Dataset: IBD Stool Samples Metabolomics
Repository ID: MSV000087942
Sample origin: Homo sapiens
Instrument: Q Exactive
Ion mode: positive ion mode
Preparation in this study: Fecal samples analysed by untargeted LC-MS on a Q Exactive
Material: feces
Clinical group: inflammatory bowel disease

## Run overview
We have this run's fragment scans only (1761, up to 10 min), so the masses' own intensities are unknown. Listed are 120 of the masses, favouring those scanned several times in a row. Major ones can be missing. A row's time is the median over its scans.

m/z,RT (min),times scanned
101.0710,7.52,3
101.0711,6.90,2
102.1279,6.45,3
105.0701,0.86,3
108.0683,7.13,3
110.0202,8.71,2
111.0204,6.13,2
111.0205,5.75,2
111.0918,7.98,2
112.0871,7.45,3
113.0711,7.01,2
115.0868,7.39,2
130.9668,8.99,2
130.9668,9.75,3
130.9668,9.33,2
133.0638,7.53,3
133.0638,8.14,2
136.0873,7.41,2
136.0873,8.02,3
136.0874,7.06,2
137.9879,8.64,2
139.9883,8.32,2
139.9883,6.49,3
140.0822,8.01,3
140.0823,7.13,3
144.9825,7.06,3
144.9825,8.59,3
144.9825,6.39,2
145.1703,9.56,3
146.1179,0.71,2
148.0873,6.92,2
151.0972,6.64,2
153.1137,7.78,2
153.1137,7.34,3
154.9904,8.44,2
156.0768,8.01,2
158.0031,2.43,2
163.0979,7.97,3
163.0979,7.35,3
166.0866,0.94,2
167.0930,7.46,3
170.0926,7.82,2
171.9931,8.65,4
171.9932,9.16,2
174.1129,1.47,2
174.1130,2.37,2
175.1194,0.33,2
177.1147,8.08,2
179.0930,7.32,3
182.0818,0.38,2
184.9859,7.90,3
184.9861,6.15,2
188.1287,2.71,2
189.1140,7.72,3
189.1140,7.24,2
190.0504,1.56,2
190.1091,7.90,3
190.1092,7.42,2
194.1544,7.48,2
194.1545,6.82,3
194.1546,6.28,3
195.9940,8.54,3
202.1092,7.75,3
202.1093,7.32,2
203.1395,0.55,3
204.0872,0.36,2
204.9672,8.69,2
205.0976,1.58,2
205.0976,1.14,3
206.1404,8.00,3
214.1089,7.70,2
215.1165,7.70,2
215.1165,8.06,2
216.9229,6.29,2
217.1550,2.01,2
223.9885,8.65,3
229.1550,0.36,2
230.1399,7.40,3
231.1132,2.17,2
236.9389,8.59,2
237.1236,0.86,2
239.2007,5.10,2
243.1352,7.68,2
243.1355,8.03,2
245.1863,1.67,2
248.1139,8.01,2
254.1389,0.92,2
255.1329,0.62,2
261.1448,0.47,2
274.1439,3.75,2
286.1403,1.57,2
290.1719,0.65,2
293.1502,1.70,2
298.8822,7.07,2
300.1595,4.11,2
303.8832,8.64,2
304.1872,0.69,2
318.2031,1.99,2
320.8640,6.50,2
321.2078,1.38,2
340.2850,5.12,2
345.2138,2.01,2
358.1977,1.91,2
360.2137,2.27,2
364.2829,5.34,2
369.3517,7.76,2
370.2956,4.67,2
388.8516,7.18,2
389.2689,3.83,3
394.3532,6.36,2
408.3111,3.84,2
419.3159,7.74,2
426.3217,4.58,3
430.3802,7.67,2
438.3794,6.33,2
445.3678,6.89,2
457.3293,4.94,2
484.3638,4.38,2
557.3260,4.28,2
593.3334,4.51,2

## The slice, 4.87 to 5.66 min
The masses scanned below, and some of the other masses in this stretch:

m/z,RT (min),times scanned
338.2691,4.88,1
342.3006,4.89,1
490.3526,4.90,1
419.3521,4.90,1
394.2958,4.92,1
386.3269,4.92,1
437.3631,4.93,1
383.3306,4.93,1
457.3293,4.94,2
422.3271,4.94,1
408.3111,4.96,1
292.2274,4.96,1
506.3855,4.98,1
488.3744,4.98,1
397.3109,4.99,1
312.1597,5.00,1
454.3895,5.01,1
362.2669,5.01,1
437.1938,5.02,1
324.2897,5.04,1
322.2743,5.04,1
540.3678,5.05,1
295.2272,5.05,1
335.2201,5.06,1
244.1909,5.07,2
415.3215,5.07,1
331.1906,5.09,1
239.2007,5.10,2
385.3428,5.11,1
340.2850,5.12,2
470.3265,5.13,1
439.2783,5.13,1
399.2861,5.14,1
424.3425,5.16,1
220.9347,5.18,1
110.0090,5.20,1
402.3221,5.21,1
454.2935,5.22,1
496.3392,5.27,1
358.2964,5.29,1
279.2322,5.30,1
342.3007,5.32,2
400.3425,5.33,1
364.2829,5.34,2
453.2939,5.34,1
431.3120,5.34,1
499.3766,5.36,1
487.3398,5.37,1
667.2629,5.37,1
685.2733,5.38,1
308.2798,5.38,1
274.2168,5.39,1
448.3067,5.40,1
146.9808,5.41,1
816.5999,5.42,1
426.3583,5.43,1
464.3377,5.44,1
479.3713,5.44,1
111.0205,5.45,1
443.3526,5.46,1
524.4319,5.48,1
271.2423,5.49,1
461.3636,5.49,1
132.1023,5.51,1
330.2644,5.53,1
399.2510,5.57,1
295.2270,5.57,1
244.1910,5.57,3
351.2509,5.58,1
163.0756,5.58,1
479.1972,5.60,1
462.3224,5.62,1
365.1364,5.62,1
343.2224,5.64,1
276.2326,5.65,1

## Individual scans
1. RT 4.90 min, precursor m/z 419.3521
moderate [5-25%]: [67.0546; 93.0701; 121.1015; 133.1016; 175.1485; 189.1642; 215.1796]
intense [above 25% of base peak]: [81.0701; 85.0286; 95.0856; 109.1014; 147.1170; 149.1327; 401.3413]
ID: Composition C27H47O3+; not identified further. Class: Steroids and steroid derivatives.
Peak formulas, by exact mass:
67.0546: C5H7+
81.0701: C6H9+
85.0286: C4H5O2+
93.0701: C7H9+
95.0856: C7H11+
109.1014: C8H13+
121.1015: C9H13+
133.1016: C10H13+
147.1170: C11H15+
149.1327: C11H17+
175.1485: C13H19+
189.1642: C14H21+
215.1796: C16H23+
401.3413: C27H45O2+ (loss of H2O)

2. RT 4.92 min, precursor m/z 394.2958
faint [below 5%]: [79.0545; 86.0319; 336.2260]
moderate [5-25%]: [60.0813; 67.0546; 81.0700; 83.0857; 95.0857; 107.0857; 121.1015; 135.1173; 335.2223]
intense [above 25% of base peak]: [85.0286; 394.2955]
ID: CAR 16:3, C23H39NO4, [M+H]+; acylcarnitine by its class-specific fragments. Double-bond position and branching are not determined.
Peak formulas, by exact mass:
60.0813: C3H10N+
67.0546: C5H7+
79.0545: C6H7+
81.0700: C6H9+
83.0857: C6H11+
85.0286: C4H5O2+
95.0857: C7H11+
107.0857: C8H11+
121.1015: C9H13+
135.1173: C10H15+
335.2223: C20H31O4+ (loss of C3H9N)
394.2955: precursor

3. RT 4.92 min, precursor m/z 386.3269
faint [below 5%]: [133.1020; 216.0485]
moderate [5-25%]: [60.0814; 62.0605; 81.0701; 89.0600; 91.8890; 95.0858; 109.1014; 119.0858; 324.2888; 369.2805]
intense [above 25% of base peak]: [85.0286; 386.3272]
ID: Composition C22H44NO4+; not identified further. Class: Fatty Acyls.
Peak formulas, by exact mass:
60.0814: C3H10N+
62.0605: C2H8NO+
81.0701: C6H9+
85.0286: C4H5O2+
95.0858: C7H11+
109.1014: C8H13+
119.0858: C9H11+
386.3272: precursor

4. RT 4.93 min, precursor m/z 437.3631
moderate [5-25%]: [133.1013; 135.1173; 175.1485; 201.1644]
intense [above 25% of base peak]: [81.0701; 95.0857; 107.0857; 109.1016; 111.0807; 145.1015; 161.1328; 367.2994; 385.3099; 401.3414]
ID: Composition C27H49O4+; not identified further. Class: Steroids and steroid derivatives.
Peak formulas, by exact mass:
81.0701: C6H9+
95.0857: C7H11+
107.0857: C8H11+
109.1016: C8H13+
111.0807: C7H11O+
133.1013: C10H13+
135.1173: C10H15+
145.1015: C11H13+
161.1328: C12H17+
175.1485: C13H19+
201.1644: C15H21+
367.2994: C26H39O+
385.3099: C26H41O2+
401.3414: C27H45O2+ (loss of 2 H2O)

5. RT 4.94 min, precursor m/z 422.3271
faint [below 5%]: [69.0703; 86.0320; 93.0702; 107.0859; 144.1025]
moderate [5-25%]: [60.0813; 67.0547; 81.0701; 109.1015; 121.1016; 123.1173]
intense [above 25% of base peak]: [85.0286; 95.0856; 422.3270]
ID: Composition C25H44NO4+; not identified further. Class: Fatty Acyls.
Peak formulas, by exact mass:
60.0813: C3H10N+
67.0547: C5H7+
69.0703: C5H9+
81.0701: C6H9+
85.0286: C4H5O2+
95.0856: C7H11+
107.0859: C8H11+
109.1015: C8H13+
121.1016: C9H13+
123.1173: C9H15+
144.1025: C7H14NO2+
422.3270: precursor

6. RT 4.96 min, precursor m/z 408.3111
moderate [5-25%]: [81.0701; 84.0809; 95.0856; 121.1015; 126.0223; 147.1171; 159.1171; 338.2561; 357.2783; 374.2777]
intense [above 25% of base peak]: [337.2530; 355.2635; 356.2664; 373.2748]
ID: Composition C24H42NO4+; not identified further.
Peak formulas, by exact mass:
81.0701: C6H9+
95.0856: C7H11+
121.1015: C9H13+
147.1171: C11H15+
159.1171: C12H15+
337.2530: C24H33O+
355.2635: C24H35O2+ (loss of 2 H2O + NH3)
373.2748: C24H37O3+ (loss of H2O + NH3)

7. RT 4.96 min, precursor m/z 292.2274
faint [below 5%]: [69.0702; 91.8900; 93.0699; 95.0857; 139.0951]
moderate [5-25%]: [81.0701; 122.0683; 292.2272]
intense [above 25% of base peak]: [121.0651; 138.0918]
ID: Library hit: N-[2-(4-hydroxyphenyl)ethyl]decanamide; C18H29NO2; [M+H]+; CCCCCCCCCC(=O)NCCc1ccc(O)cc1. Regioisomers cannot be ruled out by MS2.
Peak formulas, by exact mass:
81.0701: C6H9+
93.0699: C7H9+
95.0857: C7H11+
121.0651: C8H9O+
138.0918: C8H12NO+
292.2272: precursor

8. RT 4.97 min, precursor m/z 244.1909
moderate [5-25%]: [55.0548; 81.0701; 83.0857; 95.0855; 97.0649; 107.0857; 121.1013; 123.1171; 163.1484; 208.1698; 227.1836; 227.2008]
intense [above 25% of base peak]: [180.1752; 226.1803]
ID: Ion C13H26NO3+, likely [M+H]+ of C13H25NO3; structure open. Class: Fatty Acyls.
Peak formulas, by exact mass:
55.0548: C4H7+
81.0701: C6H9+
83.0857: C6H11+
95.0855: C7H11+
97.0649: C6H9O+
107.0857: C8H11+
121.1013: C9H13+
123.1171: C9H15+
163.1484: C12H19+
180.1752: C12H22N+ (loss of CH2O2 + H2O)
208.1698: C13H22NO+ (loss of 2 H2O)
226.1803: C13H24NO2+ (loss of H2O)
Possible structures for C13H25NO3 [M+H]+ (probability):
13-amino-13-oxotridecanoic acid, NC(=O)CCCCCCCCCCCC(=O)O (in silico), p=21%
none of these, p=79%

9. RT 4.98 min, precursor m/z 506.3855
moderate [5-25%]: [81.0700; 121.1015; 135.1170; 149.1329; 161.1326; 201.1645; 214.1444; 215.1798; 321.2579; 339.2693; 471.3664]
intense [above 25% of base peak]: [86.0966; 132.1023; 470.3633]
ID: [M+H]+ of C30H51NO5; a weak lead is leucinodeoxycholic acid, CC(C)CC(NC(=O)CCC(C)C1CCC2C3CCC4CC(O)CCC4(C)C3CC(O)C12C)C(=O)O or something close to it. Class: Steroids and steroid derivatives.
Peak formulas, by exact mass:
81.0700: C6H9+
86.0966: C5H12N+
121.1015: C9H13+
132.1023: C6H14NO2+
135.1170: C10H15+
149.1329: C11H17+
161.1326: C12H17+
201.1645: C15H21+
214.1444: C11H20NO3+
215.1798: C16H23+
470.3633: C30H48NO3+ (loss of 2 H2O)

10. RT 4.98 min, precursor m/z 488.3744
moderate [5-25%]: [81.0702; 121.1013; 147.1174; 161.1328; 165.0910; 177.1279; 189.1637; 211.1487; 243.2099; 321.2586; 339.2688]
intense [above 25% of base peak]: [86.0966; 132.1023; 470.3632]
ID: Comes out with scan 9, and the two masses fit one molecule, C30H51NO5, as [M+H]+ there and [M+H-H2O]+ here. That would make the ion C30H50NO4+.
Peak formulas, by exact mass:
81.0702: C6H9+
86.0966: C5H12N+
121.1013: C9H13+
132.1023: C6H14NO2+
147.1174: C11H15+
161.1328: C12H17+
165.0910: C10H13O2+
177.1279: C12H17O+
189.1637: C14H21+
211.1487: C16H19+
339.2688: C24H35O+
470.3632: C30H48NO3+ (loss of H2O)

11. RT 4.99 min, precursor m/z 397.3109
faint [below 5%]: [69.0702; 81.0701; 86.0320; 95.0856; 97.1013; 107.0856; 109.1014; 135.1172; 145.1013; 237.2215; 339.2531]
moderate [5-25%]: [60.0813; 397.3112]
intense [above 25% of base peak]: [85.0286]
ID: Composition C27H41O2+; not identified further.
Peak formulas, by exact mass:
85.0286: C4H5O2+
397.3112: precursor

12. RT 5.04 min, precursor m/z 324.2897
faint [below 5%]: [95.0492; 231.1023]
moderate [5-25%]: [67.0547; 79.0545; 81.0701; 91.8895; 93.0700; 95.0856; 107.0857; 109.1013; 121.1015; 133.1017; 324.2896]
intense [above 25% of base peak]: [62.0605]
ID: Fragments are those of a N-acylethanolamine. Mass fits NAE 18:2, C20H37NO2, as [M+H]+. Double-bond position and branching are not determined.
Peak formulas, by exact mass:
62.0605: C2H8NO+
67.0547: C5H7+
79.0545: C6H7+
81.0701: C6H9+
93.0700: C7H9+
95.0492: C6H7O+
95.0856: C7H11+
107.0857: C8H11+
109.1013: C8H13+
121.1015: C9H13+
133.1017: C10H13+
324.2896: precursor

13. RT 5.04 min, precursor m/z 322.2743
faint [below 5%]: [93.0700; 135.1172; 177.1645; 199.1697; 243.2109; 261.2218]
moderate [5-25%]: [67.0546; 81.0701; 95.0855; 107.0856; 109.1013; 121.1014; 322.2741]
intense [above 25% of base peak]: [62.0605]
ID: Composition C20H36NO2+; not identified further. Class: Organonitrogen compounds.
Peak formulas, by exact mass:
62.0605: C2H8NO+
67.0546: C5H7+
81.0701: C6H9+
93.0700: C7H9+
95.0855: C7H11+
107.0856: C8H11+
109.1013: C8H13+
121.1014: C9H13+
135.1172: C10H15+
199.1697: C12H23O2+
243.2109: C18H27+
322.2741: precursor

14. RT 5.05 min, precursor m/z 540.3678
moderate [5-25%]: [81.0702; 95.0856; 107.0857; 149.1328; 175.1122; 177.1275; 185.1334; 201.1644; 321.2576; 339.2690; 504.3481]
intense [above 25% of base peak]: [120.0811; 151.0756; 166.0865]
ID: Level 3: C33H49NO5 | [M+H]+ | Phenylalanine conjugated chenodeoxycholic acid or isomer | CC(CCC(=O)NC(Cc1ccccc1)C(=O)O)C1CCC2C3C(O)CC4CC(O)CCC4(C)C3CCC12C The spectrum does not separate it from Phe-HDCA (CC(CCC(=O)NC(Cc1ccccc1)C(=O)O)C1CCC2C3CC(O)C4CC(O)CCC4(C)C3CCC12C).
Peak formulas, by exact mass:
81.0702: C6H9+
95.0856: C7H11+
107.0857: C8H11+
120.0811: C8H10N+
149.1328: C11H17+
166.0865: C9H12NO2+
177.1275: C12H17O+
185.1334: C14H17+
201.1644: C15H21+
321.2576: C24H33+
339.2690: C24H35O+
504.3481: C33H46NO3+ (loss of 2 H2O)

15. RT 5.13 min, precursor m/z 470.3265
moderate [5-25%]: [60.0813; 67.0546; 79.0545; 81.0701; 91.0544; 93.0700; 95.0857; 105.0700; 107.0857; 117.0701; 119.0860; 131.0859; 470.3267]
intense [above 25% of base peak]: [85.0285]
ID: Composition C29H44NO4+; not identified further. Class: Fatty Acyls.
Peak formulas, by exact mass:
60.0813: C3H10N+
67.0546: C5H7+
79.0545: C6H7+
81.0701: C6H9+
85.0285: C4H5O2+
91.0544: C7H7+
93.0700: C7H9+
95.0857: C7H11+
105.0700: C8H9+
107.0857: C8H11+
117.0701: C9H9+
119.0860: C9H11+
131.0859: C10H11+
470.3267: precursor

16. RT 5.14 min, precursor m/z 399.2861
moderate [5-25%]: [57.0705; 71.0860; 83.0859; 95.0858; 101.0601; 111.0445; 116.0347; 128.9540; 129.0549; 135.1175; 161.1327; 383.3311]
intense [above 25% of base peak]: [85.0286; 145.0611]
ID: Composition C21H39N2O5+; not identified further. Another ion of the same compound would help confirm this.
Peak formulas, by exact mass:
57.0705: C4H9+
71.0860: C5H11+
83.0859: C6H11+
85.0286: C4H5O2+
95.0858: C7H11+
101.0601: C5H9O2+
111.0445: C6H7O2+
116.0347: C4H6NO3+
129.0549: C6H9O3+
135.1175: C10H15+
145.0611: C5H9N2O3+
161.1327: C12H17+

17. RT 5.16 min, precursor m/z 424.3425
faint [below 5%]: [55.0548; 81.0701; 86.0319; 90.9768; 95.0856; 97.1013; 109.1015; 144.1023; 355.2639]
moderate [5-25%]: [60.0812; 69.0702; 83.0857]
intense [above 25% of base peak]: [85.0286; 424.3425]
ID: Composition C25H46NO4+; not identified further. Class: Fatty Acyls.
Peak formulas, by exact mass:
60.0812: C3H10N+
69.0702: C5H9+
81.0701: C6H9+
83.0857: C6H11+
85.0286: C4H5O2+
424.3425: precursor

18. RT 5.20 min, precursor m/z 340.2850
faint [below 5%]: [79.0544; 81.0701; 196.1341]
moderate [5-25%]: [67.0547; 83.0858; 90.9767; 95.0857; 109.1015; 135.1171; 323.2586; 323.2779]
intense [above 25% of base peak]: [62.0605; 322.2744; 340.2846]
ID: Composition C20H38NO3+; not identified further.
Peak formulas, by exact mass:
62.0605: C2H8NO+
67.0547: C5H7+
79.0544: C6H7+
81.0701: C6H9+
83.0858: C6H11+
95.0857: C7H11+
109.1015: C8H13+
135.1171: C10H15+
196.1341: C11H18NO2+
322.2744: C20H36NO2+ (loss of H2O)
323.2586: C20H35O3+ (loss of NH3)
340.2846: precursor

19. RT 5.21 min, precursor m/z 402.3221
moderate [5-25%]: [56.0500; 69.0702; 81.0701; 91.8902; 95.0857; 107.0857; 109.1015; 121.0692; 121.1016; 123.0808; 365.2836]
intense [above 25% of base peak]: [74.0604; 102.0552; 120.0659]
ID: Ion C22H44NO5+, likely [M+H]+ of C22H43NO5; structure open.
Peak formulas, by exact mass:
56.0500: C3H6N+
69.0702: C5H9+
74.0604: C3H8NO+
81.0701: C6H9+
95.0857: C7H11+
102.0552: C4H8NO2+
107.0857: C8H11+
109.1015: C8H13+
120.0659: C4H10NO3+
121.1016: C9H13+
123.0808: C8H11O+
Possible structures for C22H43NO5 [M+H]+ (probability):
CCCCCCC(O)CCCCCCCCCCC(=O)NC(C(=O)O)C(C)O (in silico), p=17%
CCCCCCC(O)CCCCCCCCCCC(=O)NC(CCO)C(=O)O (in silico), p=3%
none of these, p=80%

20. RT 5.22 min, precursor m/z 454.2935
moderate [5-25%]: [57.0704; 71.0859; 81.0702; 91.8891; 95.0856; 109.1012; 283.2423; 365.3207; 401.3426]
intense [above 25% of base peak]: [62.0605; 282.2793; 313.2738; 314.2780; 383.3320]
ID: LPE 16:0, C21H44NO7P, [M+H]+; lysophosphatidylethanolamine by its class-specific fragments. Branching and the place of the chain on the backbone are not determined.
Peak formulas, by exact mass:
57.0704: C4H9+
62.0605: C2H8NO+
71.0859: C5H11+
81.0702: C6H9+
95.0856: C7H11+
109.1012: C8H13+
282.2793: C18H36NO+
313.2738: C19H37O3+

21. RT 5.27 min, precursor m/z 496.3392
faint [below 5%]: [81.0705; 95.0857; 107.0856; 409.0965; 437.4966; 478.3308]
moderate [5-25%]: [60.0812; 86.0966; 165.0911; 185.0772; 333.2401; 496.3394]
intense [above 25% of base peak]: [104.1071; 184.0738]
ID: LPC 16:0, C24H50NO7P, [M+H]+; lysophosphatidylcholine by its class-specific fragments. Branching and the place of the chain on the backbone are not determined.
Peak formulas, by exact mass:
60.0812: C3H10N+
86.0966: C5H12N+
95.0857: C7H11+
104.1071: C5H14NO+
165.0911: C10H13O2+
184.0738: C5H15NO4P+
478.3308: C24H49NO6P+ (loss of H2O)
496.3394: precursor

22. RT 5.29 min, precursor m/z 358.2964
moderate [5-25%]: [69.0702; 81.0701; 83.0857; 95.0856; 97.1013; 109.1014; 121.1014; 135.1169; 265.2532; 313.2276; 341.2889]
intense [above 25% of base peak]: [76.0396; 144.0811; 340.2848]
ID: Composition C20H40NO4+; not identified further. Class: Carboxylic acids and derivatives.
Peak formulas, by exact mass:
69.0702: C5H9+
76.0396: C2H6NO2+
81.0701: C6H9+
83.0857: C6H11+
95.0856: C7H11+
97.1013: C7H13+
109.1014: C8H13+
121.1014: C9H13+
135.1169: C10H15+
144.0811: C10H10N+
265.2532: C18H33O+ (loss of C2H7NO3)
340.2848: C20H38NO3+ (loss of H2O)

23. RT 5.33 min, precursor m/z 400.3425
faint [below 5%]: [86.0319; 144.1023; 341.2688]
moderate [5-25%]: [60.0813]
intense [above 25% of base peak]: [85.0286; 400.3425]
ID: Composition C23H46NO4+; not identified further. Class: Fatty Acyls.
Peak formulas, by exact mass:
60.0813: C3H10N+
85.0286: C4H5O2+
341.2688: C20H37O4+ (loss of C3H9N)
400.3425: precursor

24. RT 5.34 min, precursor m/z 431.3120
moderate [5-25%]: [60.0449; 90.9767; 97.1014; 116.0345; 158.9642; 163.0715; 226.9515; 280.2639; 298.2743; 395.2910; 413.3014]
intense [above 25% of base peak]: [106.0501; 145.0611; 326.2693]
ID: Ion C22H43N2O6+, likely [M+H]+ of C22H42N2O6; structure open. Class: Carboxylic acids and derivatives.
Peak formulas, by exact mass:
60.0449: C2H6NO+
97.1014: C7H13+
106.0501: C3H8NO3+
116.0345: C4H6NO3+
145.0611: C5H9N2O3+
163.0715: C5H11N2O4+
280.2639: C18H34NO+
298.2743: C18H36NO2+
326.2693: C19H36NO3+
395.2910: C22H39N2O4+ (loss of 2 H2O)
413.3014: C22H41N2O5+ (loss of H2O)

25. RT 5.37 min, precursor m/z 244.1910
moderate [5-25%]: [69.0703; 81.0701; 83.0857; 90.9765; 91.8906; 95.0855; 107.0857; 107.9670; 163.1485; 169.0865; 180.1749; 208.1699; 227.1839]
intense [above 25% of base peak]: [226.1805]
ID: Ion C13H26NO3+, likely [M+H]+ of C13H25NO3; structure open. Class: Fatty Acyls.
Peak formulas, by exact mass:
69.0703: C5H9+
81.0701: C6H9+
83.0857: C6H11+
95.0855: C7H11+
107.0857: C8H11+
163.1485: C12H19+
180.1749: C12H22N+ (loss of CH2O2 + H2O)
208.1699: C13H22NO+ (loss of 2 H2O)
226.1805: C13H24NO2+ (loss of H2O)
Possible structures for C13H25NO3 [M+H]+ (probability):
13-amino-13-oxotridecanoic acid, NC(=O)CCCCCCCCCCCC(=O)O (in silico), p=21%
none of these, p=79%

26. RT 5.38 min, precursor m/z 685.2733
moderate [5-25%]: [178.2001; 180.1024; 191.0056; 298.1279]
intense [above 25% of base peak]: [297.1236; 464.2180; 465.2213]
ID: C36H40F3N2O8+ fits the precursor's mass; [M+H]+ of C36H39F3N2O8. Structure not assigned.
Peak formulas, by exact mass:
180.1024: C10H14NO2+
297.1236: C17H17N2O3+

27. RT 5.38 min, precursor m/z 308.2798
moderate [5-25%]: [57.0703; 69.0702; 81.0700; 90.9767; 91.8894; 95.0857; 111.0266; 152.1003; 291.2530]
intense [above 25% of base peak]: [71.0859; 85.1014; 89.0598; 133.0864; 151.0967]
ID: Ion C16H38NO4+, likely [M+NH4]+ of C16H34O4; structure open. Class: Organooxygen compounds.
Peak formulas, by exact mass:
57.0703: C4H9+
69.0702: C5H9+
71.0859: C5H11+
81.0700: C6H9+
85.1014: C6H13+
95.0857: C7H11+
151.0967: C6H15O4+
291.2530: C16H35O4+ (loss of NH3)
Possible structures for C16H34O4 [M+NH4]+ (probability):
2-[2-(2-decoxyethoxy)ethoxy]ethanol, CCCCCCCCCCOCCOCCOCCO, p=49%
2-[2-[2-(8-methylnonoxy)ethoxy]ethoxy]ethanol, CC(C)CCCCCCCOCCOCCOCCO, p=14%
2-[2-[2-(3-methylnonoxy)ethoxy]ethoxy]ethanol, CCCCCCC(C)CCOCCOCCOCCO, p=6%
2-[2-[2-(7-methylnonoxy)ethoxy]ethoxy]ethanol, CCC(C)CCCCCCOCCOCCOCCO, p=4%
none of these, p=27%

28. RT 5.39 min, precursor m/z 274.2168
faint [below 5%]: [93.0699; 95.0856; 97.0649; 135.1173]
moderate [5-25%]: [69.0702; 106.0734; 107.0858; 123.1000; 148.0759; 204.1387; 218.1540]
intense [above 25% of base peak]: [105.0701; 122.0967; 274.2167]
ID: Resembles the [M+H-H2O]+ spectrum of 3-hydroxylauroyl phenethylamine (CCCCCCCCCC(O)CC(=O)NCCc1ccccc1, m/z 302.2478); the precursor differs by -C2H4. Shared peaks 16, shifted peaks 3. Ion formula C18H28NO+.
Peak formulas, by exact mass:
69.0702: C5H9+
93.0699: C7H9+
95.0856: C7H11+
97.0649: C6H9O+
105.0701: C8H9+
107.0858: C8H11+
122.0967: C8H12N+
135.1173: C10H15+
148.0759: C9H10NO+
204.1387: C13H18NO+ (loss of C5H10)
218.1540: C14H20NO+ (loss of C4H8)
274.2167: precursor

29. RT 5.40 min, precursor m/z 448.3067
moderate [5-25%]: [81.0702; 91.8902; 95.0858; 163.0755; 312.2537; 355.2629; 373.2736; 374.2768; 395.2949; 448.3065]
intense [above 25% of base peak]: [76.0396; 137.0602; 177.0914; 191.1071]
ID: Ion C26H42NO5+, likely [M+H]+ of C26H41NO5; structure open.
Peak formulas, by exact mass:
76.0396: C2H6NO2+
81.0702: C6H9+
95.0858: C7H11+
137.0602: C8H9O2+
163.0755: C10H11O2+
177.0914: C11H13O2+
191.1071: C12H15O2+
312.2537: C18H34NO3+
355.2629: C24H35O2+ (loss of C2H7NO3)
373.2736: C24H37O3+ (loss of C2H5NO2)
448.3065: precursor
Possible structures for C26H41NO5 [M+H]+ (probability):
Cc1cc(O)cc2c1OC(C)(CCCC(C)CCCC(C)CCC(=O)NCC(=O)O)CC2 (in silico), p=12%
none of these, p=88%

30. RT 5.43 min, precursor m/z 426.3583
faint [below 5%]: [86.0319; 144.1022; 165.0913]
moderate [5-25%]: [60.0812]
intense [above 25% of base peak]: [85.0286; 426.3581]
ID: Composition C25H48NO4+; not identified further.
Peak formulas, by exact mass:
60.0812: C3H10N+
85.0286: C4H5O2+
426.3581: precursor

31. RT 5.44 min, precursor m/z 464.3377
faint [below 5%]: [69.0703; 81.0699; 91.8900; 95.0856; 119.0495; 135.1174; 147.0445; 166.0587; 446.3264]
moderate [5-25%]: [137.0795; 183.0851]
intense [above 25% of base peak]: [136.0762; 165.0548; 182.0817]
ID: Ion C27H46NO5+, likely [M+H]+ of C27H45NO5; structure open. Class: Carboxylic acids and derivatives.
Peak formulas, by exact mass:
69.0703: C5H9+
81.0699: C6H9+
95.0856: C7H11+
136.0762: C8H10NO+
147.0445: C9H7O2+
165.0548: C9H9O3+
182.0817: C9H12NO3+
446.3264: C27H44NO4+ (loss of H2O)

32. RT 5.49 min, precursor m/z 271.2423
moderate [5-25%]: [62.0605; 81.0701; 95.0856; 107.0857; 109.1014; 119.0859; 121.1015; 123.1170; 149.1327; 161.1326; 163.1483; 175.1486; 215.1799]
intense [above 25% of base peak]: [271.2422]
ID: Composition C20H31+; not identified further.
Peak formulas, by exact mass:
81.0701: C6H9+
95.0856: C7H11+
107.0857: C8H11+
109.1014: C8H13+
119.0859: C9H11+
121.1015: C9H13+
123.1170: C9H15+
149.1327: C11H17+
161.1326: C12H17+
163.1483: C12H19+
175.1486: C13H19+ (loss of C7H12)
215.1799: C16H23+ (loss of C4H8)
271.2422: precursor

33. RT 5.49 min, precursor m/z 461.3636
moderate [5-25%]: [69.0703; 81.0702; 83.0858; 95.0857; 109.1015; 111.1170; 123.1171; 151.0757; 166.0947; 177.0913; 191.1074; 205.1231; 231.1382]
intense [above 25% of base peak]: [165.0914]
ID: Composition C29H49O4+; not identified further. Class: Prenol lipids.
Peak formulas, by exact mass:
69.0703: C5H9+
81.0702: C6H9+
83.0858: C6H11+
95.0857: C7H11+
109.1015: C8H13+
111.1170: C8H15+
123.1171: C9H15+
151.0757: C9H11O2+
165.0914: C10H13O2+
177.0913: C11H13O2+
191.1074: C12H15O2+
205.1231: C13H17O2+
231.1382: C15H19O2+

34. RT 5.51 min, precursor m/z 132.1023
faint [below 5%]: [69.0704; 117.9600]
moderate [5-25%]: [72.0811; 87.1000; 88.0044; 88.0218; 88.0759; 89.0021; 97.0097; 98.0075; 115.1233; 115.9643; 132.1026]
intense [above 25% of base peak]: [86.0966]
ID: Ion C6H14NO2+, likely [M+H]+ of C6H13NO2; structure open. Class: Carboxylic acids and derivatives.
Peak formulas, by exact mass:
69.0704: C5H9+ (loss of CH5NO2)
72.0811: C4H10N+ (loss of C2H4O2)
86.0966: C5H12N+ (loss of CH2O2)
88.0759: C4H10NO+ (loss of C2H4O)
132.1026: precursor
Possible structures for C6H13NO2 [M+H]+ (probability):
Leucine, CC(C)CC(N)C(=O)O, p=13%
Isoleucine, CCC(C)C(N)C(=O)O, p=6%
Norleucine, CCCCC(N)C(=O)O, p=4%
none of these, p=77%

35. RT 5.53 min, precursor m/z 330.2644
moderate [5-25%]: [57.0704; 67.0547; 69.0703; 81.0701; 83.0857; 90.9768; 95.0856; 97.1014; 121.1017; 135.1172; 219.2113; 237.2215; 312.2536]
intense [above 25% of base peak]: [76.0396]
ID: [M+H]+, C18H35NO4, CCCCCCCCCCCCCC(O)CC(=O)NCC(=O)O, 3-hydroxyhexadecanoyl glycine [level 2] Branching and double-bond position are not determined by this spectrum. Class: Organic acids and derivatives / Carboxylic acids and derivatives.
Peak formulas, by exact mass:
57.0704: C4H9+
67.0547: C5H7+
69.0703: C5H9+
76.0396: C2H6NO2+
81.0701: C6H9+
83.0857: C6H11+
95.0856: C7H11+
97.1014: C7H13+
121.1017: C9H13+
135.1172: C10H15+
219.2113: C16H27+
237.2215: C16H29O+ (loss of C2H7NO3)
312.2536: C18H34NO3+ (loss of H2O)

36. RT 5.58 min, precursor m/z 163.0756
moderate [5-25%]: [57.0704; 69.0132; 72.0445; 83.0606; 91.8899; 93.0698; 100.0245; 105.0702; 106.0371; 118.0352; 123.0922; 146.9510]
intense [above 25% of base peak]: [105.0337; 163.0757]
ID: Composition C10H11O2+; not identified further.
Peak formulas, by exact mass:
93.0698: C7H9+ (loss of C3H2O2)
105.0337: C7H5O+ (loss of C3H6O)
105.0702: C8H9+ (loss of C2H2O2)
163.0757: precursor
Possible structures for C10H10O2 [M+H]+ (probability):
Benzoylacetone, CC(=O)CC(=O)c1ccccc1, p=41%
Allyl benzoate, C=CCOC(=O)c1ccccc1, p=10%
none of these, p=49%

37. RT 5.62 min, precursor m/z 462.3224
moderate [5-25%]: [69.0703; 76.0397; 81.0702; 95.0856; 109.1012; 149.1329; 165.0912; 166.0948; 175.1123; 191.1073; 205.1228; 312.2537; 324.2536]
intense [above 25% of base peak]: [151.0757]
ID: Ion C27H44NO5+, likely [M+H]+ of C27H43NO5; structure open.
Peak formulas, by exact mass:
69.0703: C5H9+
76.0397: C2H6NO2+
81.0702: C6H9+
95.0856: C7H11+
109.1012: C8H13+
149.1329: C11H17+
151.0757: C9H11O2+
165.0912: C10H13O2+
175.1123: C12H15O+
191.1073: C12H15O2+
205.1228: C13H17O2+
312.2537: C18H34NO3+
324.2536: C19H34NO3+
Possible structures for C27H43NO5 [M+H]+ (probability):
Cc1c(O)cc2c(c1C)OC(C)(CCCC(C)CCCC(C)CCC(=O)NCC(=O)O)CC2 (in silico), p=20%
none of these, p=80%

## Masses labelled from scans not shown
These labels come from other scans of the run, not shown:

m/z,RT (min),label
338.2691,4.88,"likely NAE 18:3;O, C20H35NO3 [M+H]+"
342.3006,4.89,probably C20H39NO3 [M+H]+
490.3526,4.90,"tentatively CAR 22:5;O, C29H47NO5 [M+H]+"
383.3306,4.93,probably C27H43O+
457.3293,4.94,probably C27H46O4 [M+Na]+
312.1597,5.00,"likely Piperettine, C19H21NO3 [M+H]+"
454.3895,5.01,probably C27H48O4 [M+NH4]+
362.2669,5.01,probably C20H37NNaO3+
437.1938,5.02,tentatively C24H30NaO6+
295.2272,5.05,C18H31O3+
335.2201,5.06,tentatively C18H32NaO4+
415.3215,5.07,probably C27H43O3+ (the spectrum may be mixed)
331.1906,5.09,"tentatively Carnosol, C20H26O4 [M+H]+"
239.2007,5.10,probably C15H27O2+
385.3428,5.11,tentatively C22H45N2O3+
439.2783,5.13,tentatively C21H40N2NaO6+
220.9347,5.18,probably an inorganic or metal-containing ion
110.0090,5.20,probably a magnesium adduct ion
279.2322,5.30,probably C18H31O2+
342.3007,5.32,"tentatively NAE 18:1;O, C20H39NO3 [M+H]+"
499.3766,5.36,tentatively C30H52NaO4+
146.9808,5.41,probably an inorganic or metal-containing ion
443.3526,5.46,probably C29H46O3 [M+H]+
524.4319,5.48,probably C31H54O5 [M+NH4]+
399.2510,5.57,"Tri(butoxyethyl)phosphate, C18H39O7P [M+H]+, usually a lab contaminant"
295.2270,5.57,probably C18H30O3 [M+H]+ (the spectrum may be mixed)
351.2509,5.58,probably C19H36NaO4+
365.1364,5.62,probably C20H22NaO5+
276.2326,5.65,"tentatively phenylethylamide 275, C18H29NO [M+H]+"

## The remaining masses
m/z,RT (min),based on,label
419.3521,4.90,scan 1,C27H47O3+
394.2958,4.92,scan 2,"CAR 16:3, C23H39NO4 [M+H]+"
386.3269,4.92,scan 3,C22H44NO4+
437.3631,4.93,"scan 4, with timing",probably [M+H]+ of the molecule that gives 454.3895 (C27H48O4)
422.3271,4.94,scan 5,C25H44NO4+
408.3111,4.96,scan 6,C24H42NO4+
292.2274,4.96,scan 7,"putatively N-[2-(4-hydroxyphenyl)ethyl]decanamide, C18H29NO2 [M+H]+"
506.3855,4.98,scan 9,"tentatively leucinodeoxycholic acid or an isomer, C30H51NO5 [M+H]+"
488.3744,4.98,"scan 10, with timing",probably [M+H-H2O]+ of the molecule that gives 506.3855 (tentatively leucinodeoxycholic acid or an isomer)
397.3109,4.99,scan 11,C27H41O2+
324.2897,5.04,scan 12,"NAE 18:2, C20H37NO2 [M+H]+"
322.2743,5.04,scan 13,C20H36NO2+
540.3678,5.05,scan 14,"tentatively Phenylalanine conjugated chenodeoxycholic acid or an isomer, C33H49NO5 [M+H]+"
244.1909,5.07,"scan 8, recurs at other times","probably C13H25NO3 [M+H]+ (perhaps background, or a peak's tail)"
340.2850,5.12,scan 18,C20H38NO3+
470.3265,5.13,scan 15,C29H44NO4+
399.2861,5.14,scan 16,probably C21H39N2O5+
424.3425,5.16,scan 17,C25H46NO4+
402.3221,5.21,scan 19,probably C22H43NO5 [M+H]+
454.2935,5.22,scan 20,"LPE 16:0, C21H44NO7P [M+H]+"
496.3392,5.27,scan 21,"LPC 16:0, C24H50NO7P [M+H]+"
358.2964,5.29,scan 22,C20H40NO4+
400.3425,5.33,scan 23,C23H46NO4+
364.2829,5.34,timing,probably [M+Na]+ of the molecule that gives 342.3007 (tentatively NAE 18:1;O)
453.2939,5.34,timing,probably [M+Na]+ of the molecule that gives 431.3120 (C22H42N2O6)
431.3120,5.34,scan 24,probably C22H42N2O6 [M+H]+
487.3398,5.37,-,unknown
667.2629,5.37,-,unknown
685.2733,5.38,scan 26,probably C36H39F3N2O8 [M+H]+
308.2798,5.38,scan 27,probably C16H34O4 [M+NH4]+
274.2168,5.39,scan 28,C18H28NO+
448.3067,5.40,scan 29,probably C26H41NO5 [M+H]+
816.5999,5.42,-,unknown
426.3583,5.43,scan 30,C25H48NO4+
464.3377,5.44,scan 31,probably C27H45NO5 [M+H]+
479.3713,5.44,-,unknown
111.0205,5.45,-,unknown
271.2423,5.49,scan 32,C20H31+
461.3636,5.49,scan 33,C29H49O4+
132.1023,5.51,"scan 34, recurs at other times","probably C6H13NO2 [M+H]+ (perhaps background, or a peak's tail)"
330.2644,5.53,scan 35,"putatively 3-hydroxyhexadecanoyl glycine or an isomer, C18H35NO4 [M+H]+"
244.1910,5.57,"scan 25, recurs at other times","probably C13H25NO3 [M+H]+ (perhaps background, or a peak's tail)"
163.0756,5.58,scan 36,C10H11O2+
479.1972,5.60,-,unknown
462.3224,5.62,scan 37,probably C27H43NO5 [M+H]+
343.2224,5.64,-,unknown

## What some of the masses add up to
- At 4.98 min, 2 masses probably come from one molecule, tentatively leucinodeoxycholic acid or an isomer (C30H51NO5): 506.3855 [M+H]+ and 488.3744 [M+H-H2O]+.
- At 5.01 min, 2 masses probably come from one molecule, C27H48O4: 454.3895 [M+NH4]+ and 437.3631 [M+H]+.
- At 5.32 min, 2 masses probably come from one molecule, tentatively NAE 18:1;O (C20H39NO3): 342.3007 [M+H]+ and 364.2829 [M+Na]+.
- At 5.34 min, 2 masses probably come from one molecule, C22H42N2O6: 431.3120 [M+H]+ and 453.2939 [M+Na]+.